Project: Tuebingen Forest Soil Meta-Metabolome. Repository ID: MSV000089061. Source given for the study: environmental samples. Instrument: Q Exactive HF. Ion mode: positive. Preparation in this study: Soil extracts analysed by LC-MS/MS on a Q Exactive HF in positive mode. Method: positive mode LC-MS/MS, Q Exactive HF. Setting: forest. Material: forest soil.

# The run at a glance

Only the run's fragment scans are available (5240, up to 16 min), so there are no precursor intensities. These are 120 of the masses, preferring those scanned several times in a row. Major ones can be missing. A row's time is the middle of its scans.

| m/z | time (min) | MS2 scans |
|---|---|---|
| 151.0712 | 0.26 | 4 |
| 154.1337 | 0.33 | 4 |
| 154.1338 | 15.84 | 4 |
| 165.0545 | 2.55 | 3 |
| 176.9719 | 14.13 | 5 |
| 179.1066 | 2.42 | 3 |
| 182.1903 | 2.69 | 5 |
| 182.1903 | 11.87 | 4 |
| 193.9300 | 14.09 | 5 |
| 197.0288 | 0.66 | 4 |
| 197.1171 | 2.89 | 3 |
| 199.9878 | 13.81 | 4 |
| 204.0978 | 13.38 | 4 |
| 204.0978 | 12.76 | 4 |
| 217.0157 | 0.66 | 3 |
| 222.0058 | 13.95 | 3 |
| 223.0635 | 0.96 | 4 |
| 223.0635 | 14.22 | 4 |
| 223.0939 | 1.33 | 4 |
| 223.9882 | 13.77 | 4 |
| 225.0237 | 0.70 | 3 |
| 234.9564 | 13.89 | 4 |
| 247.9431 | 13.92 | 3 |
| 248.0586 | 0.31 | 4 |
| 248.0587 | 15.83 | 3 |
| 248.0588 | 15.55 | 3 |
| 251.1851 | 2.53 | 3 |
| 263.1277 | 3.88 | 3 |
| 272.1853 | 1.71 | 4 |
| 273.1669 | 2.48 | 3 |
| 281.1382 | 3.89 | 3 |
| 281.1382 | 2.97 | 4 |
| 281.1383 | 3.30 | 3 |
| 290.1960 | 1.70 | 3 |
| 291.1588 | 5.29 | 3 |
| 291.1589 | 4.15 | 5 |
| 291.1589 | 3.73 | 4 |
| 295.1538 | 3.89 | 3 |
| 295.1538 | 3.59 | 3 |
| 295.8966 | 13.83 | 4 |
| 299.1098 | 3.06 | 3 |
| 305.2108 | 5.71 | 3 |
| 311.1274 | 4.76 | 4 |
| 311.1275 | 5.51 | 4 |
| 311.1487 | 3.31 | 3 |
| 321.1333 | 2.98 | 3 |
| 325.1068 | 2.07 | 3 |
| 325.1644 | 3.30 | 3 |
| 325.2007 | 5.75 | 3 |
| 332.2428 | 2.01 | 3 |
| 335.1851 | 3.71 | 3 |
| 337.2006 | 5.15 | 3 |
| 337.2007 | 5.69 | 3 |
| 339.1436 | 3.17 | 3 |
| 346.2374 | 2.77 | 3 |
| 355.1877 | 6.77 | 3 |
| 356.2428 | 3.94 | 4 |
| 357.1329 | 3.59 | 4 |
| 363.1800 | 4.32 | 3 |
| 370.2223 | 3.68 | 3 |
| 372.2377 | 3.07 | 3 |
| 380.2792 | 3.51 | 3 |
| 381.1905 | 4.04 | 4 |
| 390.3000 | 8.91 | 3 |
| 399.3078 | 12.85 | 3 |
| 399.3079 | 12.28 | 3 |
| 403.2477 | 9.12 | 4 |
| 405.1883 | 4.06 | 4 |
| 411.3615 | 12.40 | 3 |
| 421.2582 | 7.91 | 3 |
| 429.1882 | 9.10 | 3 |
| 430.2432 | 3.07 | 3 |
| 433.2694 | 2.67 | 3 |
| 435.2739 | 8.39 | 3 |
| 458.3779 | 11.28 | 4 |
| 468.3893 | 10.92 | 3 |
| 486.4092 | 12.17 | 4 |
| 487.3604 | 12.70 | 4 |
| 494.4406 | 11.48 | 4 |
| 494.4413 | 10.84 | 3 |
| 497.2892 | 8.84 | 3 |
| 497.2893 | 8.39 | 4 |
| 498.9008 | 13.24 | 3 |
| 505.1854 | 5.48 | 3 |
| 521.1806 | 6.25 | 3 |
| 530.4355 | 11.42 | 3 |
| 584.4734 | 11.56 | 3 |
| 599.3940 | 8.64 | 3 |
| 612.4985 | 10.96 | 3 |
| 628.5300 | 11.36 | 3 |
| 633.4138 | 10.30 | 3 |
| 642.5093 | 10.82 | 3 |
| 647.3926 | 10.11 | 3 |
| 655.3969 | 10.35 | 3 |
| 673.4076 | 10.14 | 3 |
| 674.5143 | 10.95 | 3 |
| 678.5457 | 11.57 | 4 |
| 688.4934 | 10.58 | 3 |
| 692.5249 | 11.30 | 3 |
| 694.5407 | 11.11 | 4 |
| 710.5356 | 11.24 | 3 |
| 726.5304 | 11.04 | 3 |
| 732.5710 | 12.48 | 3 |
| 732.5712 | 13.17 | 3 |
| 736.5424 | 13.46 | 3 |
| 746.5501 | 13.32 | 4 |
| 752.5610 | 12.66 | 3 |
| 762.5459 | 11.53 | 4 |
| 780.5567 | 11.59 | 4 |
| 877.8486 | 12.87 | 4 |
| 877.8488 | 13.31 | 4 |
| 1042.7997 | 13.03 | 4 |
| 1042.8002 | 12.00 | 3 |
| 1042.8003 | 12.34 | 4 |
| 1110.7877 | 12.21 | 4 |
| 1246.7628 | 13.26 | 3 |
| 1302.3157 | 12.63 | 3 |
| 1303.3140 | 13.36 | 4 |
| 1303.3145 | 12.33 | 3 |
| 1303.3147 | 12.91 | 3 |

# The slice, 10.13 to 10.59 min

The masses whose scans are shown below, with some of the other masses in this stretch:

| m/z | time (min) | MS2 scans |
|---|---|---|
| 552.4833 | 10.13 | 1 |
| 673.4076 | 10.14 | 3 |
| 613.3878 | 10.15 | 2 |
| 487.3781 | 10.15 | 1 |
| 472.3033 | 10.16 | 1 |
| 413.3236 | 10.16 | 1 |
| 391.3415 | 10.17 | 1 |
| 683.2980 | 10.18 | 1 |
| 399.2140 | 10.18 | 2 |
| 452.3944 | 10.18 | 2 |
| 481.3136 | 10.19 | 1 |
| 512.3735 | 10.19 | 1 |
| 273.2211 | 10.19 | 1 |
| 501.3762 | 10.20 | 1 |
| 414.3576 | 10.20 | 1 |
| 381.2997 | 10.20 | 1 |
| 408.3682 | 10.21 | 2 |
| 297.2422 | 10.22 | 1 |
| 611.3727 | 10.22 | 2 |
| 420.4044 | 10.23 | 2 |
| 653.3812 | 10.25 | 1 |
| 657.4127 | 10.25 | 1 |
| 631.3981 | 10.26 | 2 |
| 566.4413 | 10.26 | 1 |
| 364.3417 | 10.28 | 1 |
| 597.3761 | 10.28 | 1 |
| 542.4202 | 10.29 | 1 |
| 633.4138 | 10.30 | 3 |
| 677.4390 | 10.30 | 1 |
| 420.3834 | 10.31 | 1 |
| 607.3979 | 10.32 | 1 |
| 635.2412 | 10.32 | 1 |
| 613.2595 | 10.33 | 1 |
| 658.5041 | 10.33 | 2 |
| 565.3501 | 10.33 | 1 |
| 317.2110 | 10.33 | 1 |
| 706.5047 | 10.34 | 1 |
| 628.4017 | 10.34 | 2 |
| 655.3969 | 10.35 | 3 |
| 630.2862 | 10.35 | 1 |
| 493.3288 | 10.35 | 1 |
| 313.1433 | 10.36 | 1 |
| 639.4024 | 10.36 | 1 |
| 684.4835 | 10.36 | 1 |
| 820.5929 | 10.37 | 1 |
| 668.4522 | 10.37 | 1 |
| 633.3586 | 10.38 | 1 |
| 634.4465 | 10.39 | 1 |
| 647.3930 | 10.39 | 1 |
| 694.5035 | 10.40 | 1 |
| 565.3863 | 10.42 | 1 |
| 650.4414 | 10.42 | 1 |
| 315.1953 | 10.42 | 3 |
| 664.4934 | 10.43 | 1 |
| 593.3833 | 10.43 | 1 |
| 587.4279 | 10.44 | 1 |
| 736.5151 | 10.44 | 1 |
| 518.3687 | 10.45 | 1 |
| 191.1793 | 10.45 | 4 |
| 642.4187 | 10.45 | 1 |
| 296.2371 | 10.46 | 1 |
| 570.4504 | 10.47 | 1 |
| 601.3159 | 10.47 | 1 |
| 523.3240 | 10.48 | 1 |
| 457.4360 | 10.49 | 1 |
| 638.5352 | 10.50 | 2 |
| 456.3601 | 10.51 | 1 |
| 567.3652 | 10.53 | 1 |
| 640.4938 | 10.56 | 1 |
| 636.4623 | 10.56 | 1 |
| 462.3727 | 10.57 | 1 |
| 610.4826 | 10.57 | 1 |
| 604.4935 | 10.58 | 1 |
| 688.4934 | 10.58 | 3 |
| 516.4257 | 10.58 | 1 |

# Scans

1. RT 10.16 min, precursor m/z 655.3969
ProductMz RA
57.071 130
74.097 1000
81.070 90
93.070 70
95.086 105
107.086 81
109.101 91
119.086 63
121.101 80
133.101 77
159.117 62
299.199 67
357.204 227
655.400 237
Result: The ion is C40H56NaO6+. This scan alone may not settle the call. Some main peaks are unassigned, so the spectrum may be mixed.

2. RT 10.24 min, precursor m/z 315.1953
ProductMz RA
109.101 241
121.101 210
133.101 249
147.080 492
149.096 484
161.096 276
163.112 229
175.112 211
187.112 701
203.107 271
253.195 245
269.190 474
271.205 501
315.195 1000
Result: Peaks explained: 271.205 C19H27O+, 269.190 C19H25O+, 187.112 C13H15O+, 161.096 C11H13O+. Ion C20H27O3+, likely [M+H]+ of C20H26O3; structure open.

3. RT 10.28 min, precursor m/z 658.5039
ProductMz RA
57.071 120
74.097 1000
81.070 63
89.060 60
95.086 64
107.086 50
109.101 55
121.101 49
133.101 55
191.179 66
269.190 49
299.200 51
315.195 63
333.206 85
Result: Small ions: 109.101 C8H13+, 95.086 C7H11+, 89.060 C4H9O2+, 81.070 C6H9+.

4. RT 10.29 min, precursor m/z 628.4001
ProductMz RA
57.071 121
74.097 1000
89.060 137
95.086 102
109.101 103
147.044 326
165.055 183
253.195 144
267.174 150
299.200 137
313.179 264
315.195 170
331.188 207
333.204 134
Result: Small ions: 109.101 C8H13+, 95.086 C7H11+, 89.060 C4H9O2+.

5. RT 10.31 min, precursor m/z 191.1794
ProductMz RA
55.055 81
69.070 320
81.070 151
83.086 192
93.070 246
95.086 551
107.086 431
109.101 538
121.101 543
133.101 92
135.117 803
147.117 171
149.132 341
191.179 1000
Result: Assigned ions: 109.101 C8H13+, 107.086 C8H11+, 95.086 C7H11+. The ion is C14H23+.

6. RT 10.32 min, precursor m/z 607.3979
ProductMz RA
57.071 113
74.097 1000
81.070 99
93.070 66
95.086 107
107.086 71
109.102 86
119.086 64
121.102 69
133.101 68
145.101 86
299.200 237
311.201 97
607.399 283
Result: Small ions: 119.086 C9H11+, 109.102 C8H13+, 107.086 C8H11+, 95.086 C7H11+, 93.070 C7H9+.

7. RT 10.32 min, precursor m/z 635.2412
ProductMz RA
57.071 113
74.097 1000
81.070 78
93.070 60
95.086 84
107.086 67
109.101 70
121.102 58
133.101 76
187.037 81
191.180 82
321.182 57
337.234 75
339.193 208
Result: Small ions: 109.101 C8H13+, 107.086 C8H11+, 95.086 C7H11+, 93.070 C7H9+.

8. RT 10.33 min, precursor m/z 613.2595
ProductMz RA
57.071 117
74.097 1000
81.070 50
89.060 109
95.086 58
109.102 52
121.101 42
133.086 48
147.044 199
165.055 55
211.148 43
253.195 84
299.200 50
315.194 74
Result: Small ions: 109.102 C8H13+, 95.086 C7H11+, 89.060 C4H9O2+.

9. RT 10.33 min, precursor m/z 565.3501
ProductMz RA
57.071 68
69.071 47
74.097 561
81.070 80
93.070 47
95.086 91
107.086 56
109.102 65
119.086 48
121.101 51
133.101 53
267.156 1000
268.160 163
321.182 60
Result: Small ions: 109.102 C8H13+, 107.086 C8H11+, 95.086 C7H11+, 81.070 C6H9+.

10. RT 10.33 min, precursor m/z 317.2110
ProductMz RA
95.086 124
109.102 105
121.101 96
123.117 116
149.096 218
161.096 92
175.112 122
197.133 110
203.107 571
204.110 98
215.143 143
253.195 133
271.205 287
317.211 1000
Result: Peaks explained: 271.205 C19H27O+, 253.195 C19H25+, 215.143 C15H19O+, 203.107 C13H15O2+, 175.112 C12H15O+, 95.086 C7H11+. The ion is C20H29O3+.

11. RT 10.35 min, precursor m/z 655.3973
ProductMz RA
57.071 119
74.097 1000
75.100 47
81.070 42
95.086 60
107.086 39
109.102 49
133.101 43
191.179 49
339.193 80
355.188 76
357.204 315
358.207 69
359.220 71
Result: Tentative composition C40H56NaO6+. Another ion of the same compound would help confirm this. Some main peaks are unassigned, so the spectrum may be mixed.

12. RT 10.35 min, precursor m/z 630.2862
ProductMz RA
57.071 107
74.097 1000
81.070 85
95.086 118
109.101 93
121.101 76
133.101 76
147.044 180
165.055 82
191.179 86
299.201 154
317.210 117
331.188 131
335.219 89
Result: Small ions: 109.101 C8H13+, 95.086 C7H11+, 81.070 C6H9+.

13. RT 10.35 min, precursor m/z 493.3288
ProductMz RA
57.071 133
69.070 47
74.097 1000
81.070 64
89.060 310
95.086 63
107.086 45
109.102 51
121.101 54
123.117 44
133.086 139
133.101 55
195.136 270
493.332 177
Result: Ion C30H46NaO4+, likely [M+Na]+ of C30H46O4; structure open.

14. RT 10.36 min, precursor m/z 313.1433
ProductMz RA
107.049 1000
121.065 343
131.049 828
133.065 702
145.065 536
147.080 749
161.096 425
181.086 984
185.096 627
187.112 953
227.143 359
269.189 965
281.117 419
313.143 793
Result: Fragments: 187.112 C13H15O+, 185.096 C13H13O+, 181.086 C10H13O3+, 133.065 C9H9O+, 131.049 C9H7O+, 107.049 C7H7O+. The ion is C19H21O4+.

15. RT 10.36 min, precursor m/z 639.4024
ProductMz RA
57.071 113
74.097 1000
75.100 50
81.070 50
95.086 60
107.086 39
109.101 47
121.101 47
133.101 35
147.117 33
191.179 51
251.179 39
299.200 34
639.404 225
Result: The ion is C40H56NaO5+. Another ion of the same compound would help confirm this. Some main peaks are unassigned, so the spectrum may be mixed.

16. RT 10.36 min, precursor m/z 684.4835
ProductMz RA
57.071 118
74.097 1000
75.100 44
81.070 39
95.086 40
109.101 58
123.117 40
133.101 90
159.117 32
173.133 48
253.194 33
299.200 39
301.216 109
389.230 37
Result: Tentative composition C40H63N5NaO3+. Another ion of the same compound would help confirm this.

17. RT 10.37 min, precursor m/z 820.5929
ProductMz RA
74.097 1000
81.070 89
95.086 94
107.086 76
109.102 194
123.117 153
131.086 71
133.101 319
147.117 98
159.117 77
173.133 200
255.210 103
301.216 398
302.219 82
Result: Small ions: 123.117 C9H15+, 109.102 C8H13+, 107.086 C8H11+, 95.086 C7H11+.

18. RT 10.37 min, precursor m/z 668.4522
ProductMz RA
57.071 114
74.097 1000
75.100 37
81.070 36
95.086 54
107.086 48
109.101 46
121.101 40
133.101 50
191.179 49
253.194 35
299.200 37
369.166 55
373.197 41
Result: Tentative composition C40H62NO7+. Another ion of the same compound would help confirm this.

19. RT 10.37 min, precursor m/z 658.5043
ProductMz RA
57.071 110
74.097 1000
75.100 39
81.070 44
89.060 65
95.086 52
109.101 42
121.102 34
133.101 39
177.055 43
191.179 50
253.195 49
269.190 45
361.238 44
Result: Small ions: 95.086 C7H11+, 89.060 C4H9O2+.

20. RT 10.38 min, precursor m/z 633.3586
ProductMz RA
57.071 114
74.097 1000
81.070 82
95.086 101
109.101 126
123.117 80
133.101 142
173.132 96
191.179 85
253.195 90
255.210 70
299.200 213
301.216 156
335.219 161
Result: Small ions: 123.117 C9H15+, 109.101 C8H13+, 95.086 C7H11+, 81.070 C6H9+.

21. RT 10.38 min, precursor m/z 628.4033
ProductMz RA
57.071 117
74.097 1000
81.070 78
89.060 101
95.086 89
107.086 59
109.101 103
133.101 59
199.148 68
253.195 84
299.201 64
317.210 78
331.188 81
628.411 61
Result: Tentative composition C33H58NO10+. The call may need more than this one scan.

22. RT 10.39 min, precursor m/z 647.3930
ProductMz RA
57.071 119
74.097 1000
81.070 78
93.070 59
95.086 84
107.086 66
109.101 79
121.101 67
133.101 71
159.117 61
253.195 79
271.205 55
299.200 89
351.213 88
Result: Small ions: 109.101 C8H13+, 107.086 C8H11+, 95.086 C7H11+, 93.070 C7H9+, 81.070 C6H9+.

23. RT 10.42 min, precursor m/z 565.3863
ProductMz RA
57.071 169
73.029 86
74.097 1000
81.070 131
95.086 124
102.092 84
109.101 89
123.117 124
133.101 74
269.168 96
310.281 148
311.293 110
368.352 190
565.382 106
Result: Small ions: 123.117 C9H15+, 109.101 C8H13+, 102.092 C5H12NO+, 95.086 C7H11+.

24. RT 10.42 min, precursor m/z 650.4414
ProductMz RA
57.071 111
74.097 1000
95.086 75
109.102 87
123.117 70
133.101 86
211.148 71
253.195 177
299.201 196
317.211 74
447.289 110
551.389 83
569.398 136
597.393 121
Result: Fragments: 597.393 C40H53O4+, 569.398 C39H53O3+, 447.289 C30H39O3+, 299.201 C20H27O2+, 253.195 C19H25+, 57.071 C4H9+. Tentative composition C40H60NO6+.

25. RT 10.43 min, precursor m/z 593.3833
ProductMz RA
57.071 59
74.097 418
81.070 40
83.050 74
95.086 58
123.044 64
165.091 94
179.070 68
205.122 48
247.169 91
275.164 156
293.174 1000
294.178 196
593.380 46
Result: Small ions: 165.091 C10H13O2+, 123.044 C7H7O2+, 95.086 C7H11+, 83.050 C5H7O+.

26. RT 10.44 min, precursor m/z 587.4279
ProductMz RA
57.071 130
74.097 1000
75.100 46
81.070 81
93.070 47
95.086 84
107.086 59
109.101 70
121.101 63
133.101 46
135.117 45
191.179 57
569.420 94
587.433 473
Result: Formula candidates: C31H59N2O8+ 0.32. Small ions: 109.101 C8H13+, 107.086 C8H11+, 95.086 C7H11+, 81.070 C6H9+, 74.097 C4H12N+.

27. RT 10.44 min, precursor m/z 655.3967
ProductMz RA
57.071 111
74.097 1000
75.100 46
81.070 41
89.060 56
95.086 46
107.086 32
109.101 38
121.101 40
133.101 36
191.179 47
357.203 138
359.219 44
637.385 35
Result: Tentative composition C40H56NaO6+. Another ion of the same compound would help confirm this. Some main peaks are unassigned, so the spectrum may be mixed.

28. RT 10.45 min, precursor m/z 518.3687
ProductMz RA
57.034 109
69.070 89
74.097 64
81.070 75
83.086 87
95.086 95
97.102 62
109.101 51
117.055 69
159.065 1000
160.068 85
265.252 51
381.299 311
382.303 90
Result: Peaks explained: 381.299 C23H41O4+, 159.065 C7H11O4+, 95.086 C7H11+, 83.086 C6H11+, 69.070 C5H9+, 57.034 C3H5O+. Ion C27H52NO8+, likely [M+NH4]+ of C27H48O8; structure open.
Possible structures for C27H48O8 [M+NH4]+ (probability): 2,3-diacetyloxypropyl 12-acetyloxyoctadecanoate, CCCCCCC(CCCCCCCCCCC(=O)OCC(COC(C)=O)OC(C)=O)OC(C)=O 0.45; 1,3-diacetyloxypropan-2-yl 12-acetyloxyoctadecanoate, CCCCCCC(CCCCCCCCCCC(=O)OC(COC(C)=O)COC(C)=O)OC(C)=O 0.07; CCCCCCCC(CCCCCCCCCC(=O)OCC(COC(C)=O)OC(C)=O)OC(C)=O 0.06; 2,3-diacetyloxypropyl 9-acetyloxyoctadecanoate, CCCCCCCCCC(CCCCCCCC(=O)OCC(COC(C)=O)OC(C)=O)OC(C)=O 0.04; 1,3-diacetyloxypropan-2-yl 10-acetyloxyoctadecanoate, CCCCCCCCC(CCCCCCCCC(=O)OC(COC(C)=O)COC(C)=O)OC(C)=O 0.03; something else 0.35

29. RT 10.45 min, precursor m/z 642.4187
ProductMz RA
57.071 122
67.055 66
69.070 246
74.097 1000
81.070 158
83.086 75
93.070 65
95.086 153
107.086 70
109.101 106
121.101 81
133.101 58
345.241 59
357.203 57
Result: Small ions: 109.101 C8H13+, 107.086 C8H11+, 95.086 C7H11+, 83.086 C6H11+, 81.070 C6H9+.

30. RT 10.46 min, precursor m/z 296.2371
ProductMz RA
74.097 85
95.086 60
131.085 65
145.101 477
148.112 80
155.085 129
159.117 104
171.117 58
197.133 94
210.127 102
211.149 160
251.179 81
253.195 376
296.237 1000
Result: Fragment formulas: 253.195 C19H25+, 211.149 C16H19+. The ion is C21H30N+.

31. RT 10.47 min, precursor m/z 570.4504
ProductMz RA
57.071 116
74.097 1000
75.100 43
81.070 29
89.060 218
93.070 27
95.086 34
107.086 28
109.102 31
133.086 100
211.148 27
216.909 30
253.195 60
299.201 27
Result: Small ions: 89.060 C4H9O2+.

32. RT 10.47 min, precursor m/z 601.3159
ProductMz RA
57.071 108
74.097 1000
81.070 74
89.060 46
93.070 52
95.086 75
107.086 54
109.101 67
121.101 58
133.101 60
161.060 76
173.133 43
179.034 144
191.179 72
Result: Small ions: 109.101 C8H13+, 107.086 C8H11+, 95.086 C7H11+, 81.070 C6H9+, 74.097 C4H12N+.

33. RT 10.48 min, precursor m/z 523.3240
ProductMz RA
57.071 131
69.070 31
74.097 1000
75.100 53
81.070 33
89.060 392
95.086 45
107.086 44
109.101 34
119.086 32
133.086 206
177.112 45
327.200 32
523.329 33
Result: Appears at about the same time as scan 28, and the two masses fit one molecule, C27H48O8, as [M+NH4]+ there and [M+Na]+ here. So this ion is probably C27H48NaO8+.

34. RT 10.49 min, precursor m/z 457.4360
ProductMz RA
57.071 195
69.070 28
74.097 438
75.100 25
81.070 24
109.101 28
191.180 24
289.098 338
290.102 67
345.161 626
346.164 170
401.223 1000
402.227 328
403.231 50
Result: Tentative composition C27H57N2O3+. This scan alone may not settle the call. Some main peaks are unassigned, so the spectrum may be mixed.

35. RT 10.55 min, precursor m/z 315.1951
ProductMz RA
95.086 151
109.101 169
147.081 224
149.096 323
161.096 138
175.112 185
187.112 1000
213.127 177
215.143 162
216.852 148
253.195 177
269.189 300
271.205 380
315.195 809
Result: Fragment formulas: 271.205 C19H27O+, 269.189 C19H25O+, 187.112 C13H15O+. [M+H]+ of C20H26O3; probably CC(C)c1ccc2c(c1)C(=O)CC1C(C)(C(=O)O)CCCC21C or a near isomer. Likely class: Prenol lipids.
Possible structures for C20H26O3 [M+H]+ (probability): CC(C)c1ccc2c(c1)C(=O)CC1C(C)(C(=O)O)CCCC21C 0.26; 12-Oxograndiflorenic acid, C=C1CC23CCC4C(C)(C(=O)O)CCCC4(C)C2=CC(=O)C1C3 0.04; CC(C)c1ccc2c(c1)C(=O)CC1C(C)(OC=O)CCCC21C 0.04; CC(C)c1ccc2c(c1)C(=O)CC1(C)C(C(=O)O)CCCC21C 0.03; something else 0.63

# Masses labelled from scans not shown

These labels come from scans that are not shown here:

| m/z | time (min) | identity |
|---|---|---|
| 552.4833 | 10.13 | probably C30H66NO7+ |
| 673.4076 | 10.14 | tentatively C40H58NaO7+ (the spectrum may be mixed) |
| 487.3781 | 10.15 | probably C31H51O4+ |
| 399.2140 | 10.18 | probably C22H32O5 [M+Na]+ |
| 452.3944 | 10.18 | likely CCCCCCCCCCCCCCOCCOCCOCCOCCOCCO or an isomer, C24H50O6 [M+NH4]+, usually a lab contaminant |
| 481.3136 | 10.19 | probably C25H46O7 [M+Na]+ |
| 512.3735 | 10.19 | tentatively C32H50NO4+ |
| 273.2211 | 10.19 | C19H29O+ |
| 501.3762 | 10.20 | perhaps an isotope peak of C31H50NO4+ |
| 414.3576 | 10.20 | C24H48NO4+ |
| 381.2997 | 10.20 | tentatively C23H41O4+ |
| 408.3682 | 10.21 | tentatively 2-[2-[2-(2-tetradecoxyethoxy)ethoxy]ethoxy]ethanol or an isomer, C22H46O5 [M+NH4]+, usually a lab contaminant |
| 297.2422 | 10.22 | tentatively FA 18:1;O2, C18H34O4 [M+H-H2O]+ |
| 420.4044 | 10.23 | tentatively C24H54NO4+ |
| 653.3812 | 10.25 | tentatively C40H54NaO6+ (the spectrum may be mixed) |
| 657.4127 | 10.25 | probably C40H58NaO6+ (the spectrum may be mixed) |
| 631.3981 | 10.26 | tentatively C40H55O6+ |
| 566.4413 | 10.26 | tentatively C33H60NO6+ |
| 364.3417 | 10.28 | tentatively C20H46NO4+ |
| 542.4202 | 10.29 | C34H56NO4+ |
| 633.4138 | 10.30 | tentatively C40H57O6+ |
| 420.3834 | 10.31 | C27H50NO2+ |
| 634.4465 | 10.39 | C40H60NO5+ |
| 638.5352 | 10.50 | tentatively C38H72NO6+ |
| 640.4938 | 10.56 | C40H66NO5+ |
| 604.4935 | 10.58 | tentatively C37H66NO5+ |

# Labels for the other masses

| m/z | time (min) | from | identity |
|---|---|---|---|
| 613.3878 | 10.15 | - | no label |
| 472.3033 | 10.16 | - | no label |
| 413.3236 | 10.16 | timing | probably [M+Na]+ of the molecule that gives 408.3682 (C22H46O5), usually a lab contaminant |
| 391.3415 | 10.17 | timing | probably [M+H]+ of the molecule that gives 408.3682 (C22H46O5), usually a lab contaminant |
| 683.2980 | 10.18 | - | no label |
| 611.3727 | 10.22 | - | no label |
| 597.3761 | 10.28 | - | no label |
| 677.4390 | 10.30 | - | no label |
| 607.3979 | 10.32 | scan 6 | no label |
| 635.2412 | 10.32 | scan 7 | no label |
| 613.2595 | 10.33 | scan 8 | no label |
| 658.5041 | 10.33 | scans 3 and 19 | no label |
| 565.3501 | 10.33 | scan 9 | no label |
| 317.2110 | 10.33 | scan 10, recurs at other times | C20H29O3+ (perhaps background, or a peak's tail) |
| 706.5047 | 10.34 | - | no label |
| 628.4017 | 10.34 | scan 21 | tentatively C33H58NO10+ |
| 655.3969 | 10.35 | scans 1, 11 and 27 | probably C40H56NaO6+ (the spectrum may be mixed) |
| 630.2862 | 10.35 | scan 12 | no label |
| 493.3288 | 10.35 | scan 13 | probably C30H46O4 [M+Na]+ |
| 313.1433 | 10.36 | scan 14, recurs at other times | C19H21O4+ (perhaps background, or a peak's tail) |
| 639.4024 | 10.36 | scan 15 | probably C40H56NaO5+ (the spectrum may be mixed) |
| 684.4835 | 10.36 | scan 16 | tentatively C40H63N5NaO3+ |
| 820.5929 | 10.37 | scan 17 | no label |
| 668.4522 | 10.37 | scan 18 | tentatively C40H62NO7+ |
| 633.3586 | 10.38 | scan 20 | no label |
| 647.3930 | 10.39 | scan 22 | no label |
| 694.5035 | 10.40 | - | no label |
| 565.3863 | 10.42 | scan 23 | no label |
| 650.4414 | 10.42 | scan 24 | tentatively C40H60NO6+ |
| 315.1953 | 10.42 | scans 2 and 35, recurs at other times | likely CC(C)c1ccc2c(c1)C(=O)CC1C(C)(C(=O)O)CCCC21C or an isomer, C20H26O3 [M+H]+ (perhaps background, or a peak's tail) |
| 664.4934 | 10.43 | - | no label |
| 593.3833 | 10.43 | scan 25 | no label |
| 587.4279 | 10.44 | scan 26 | no label |
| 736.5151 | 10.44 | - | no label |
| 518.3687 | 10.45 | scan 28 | probably C27H48O8 [M+NH4]+ |
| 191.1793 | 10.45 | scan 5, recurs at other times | C14H23+ (perhaps background, or a peak's tail) |
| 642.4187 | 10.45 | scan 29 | no label |
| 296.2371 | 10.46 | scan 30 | C21H30N+ |
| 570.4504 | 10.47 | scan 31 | no label |
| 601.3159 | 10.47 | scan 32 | no label |
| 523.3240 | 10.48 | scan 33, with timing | probably [M+Na]+ of the molecule that gives 518.3687 (C27H48O8) |
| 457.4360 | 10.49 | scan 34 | tentatively C27H57N2O3+ (the spectrum may be mixed) |
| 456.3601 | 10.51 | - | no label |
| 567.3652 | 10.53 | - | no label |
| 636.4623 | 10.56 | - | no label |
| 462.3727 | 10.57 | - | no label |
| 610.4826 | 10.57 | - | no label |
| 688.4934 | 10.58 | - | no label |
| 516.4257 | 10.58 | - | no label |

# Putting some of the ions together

- At 10.21 min, 3 masses probably come from one molecule, tentatively 2-[2-[2-(2-tetradecoxyethoxy)ethoxy]ethoxy]ethanol or an isomer (C22H46O5), usually a lab contaminant: 408.3682 [M+NH4]+, 391.3415 [M+H]+ and 413.3236 [M+Na]+.
- At 10.45 min, 2 masses probably come from one molecule, C27H48O8: 518.3687 [M+NH4]+ and 523.3240 [M+Na]+.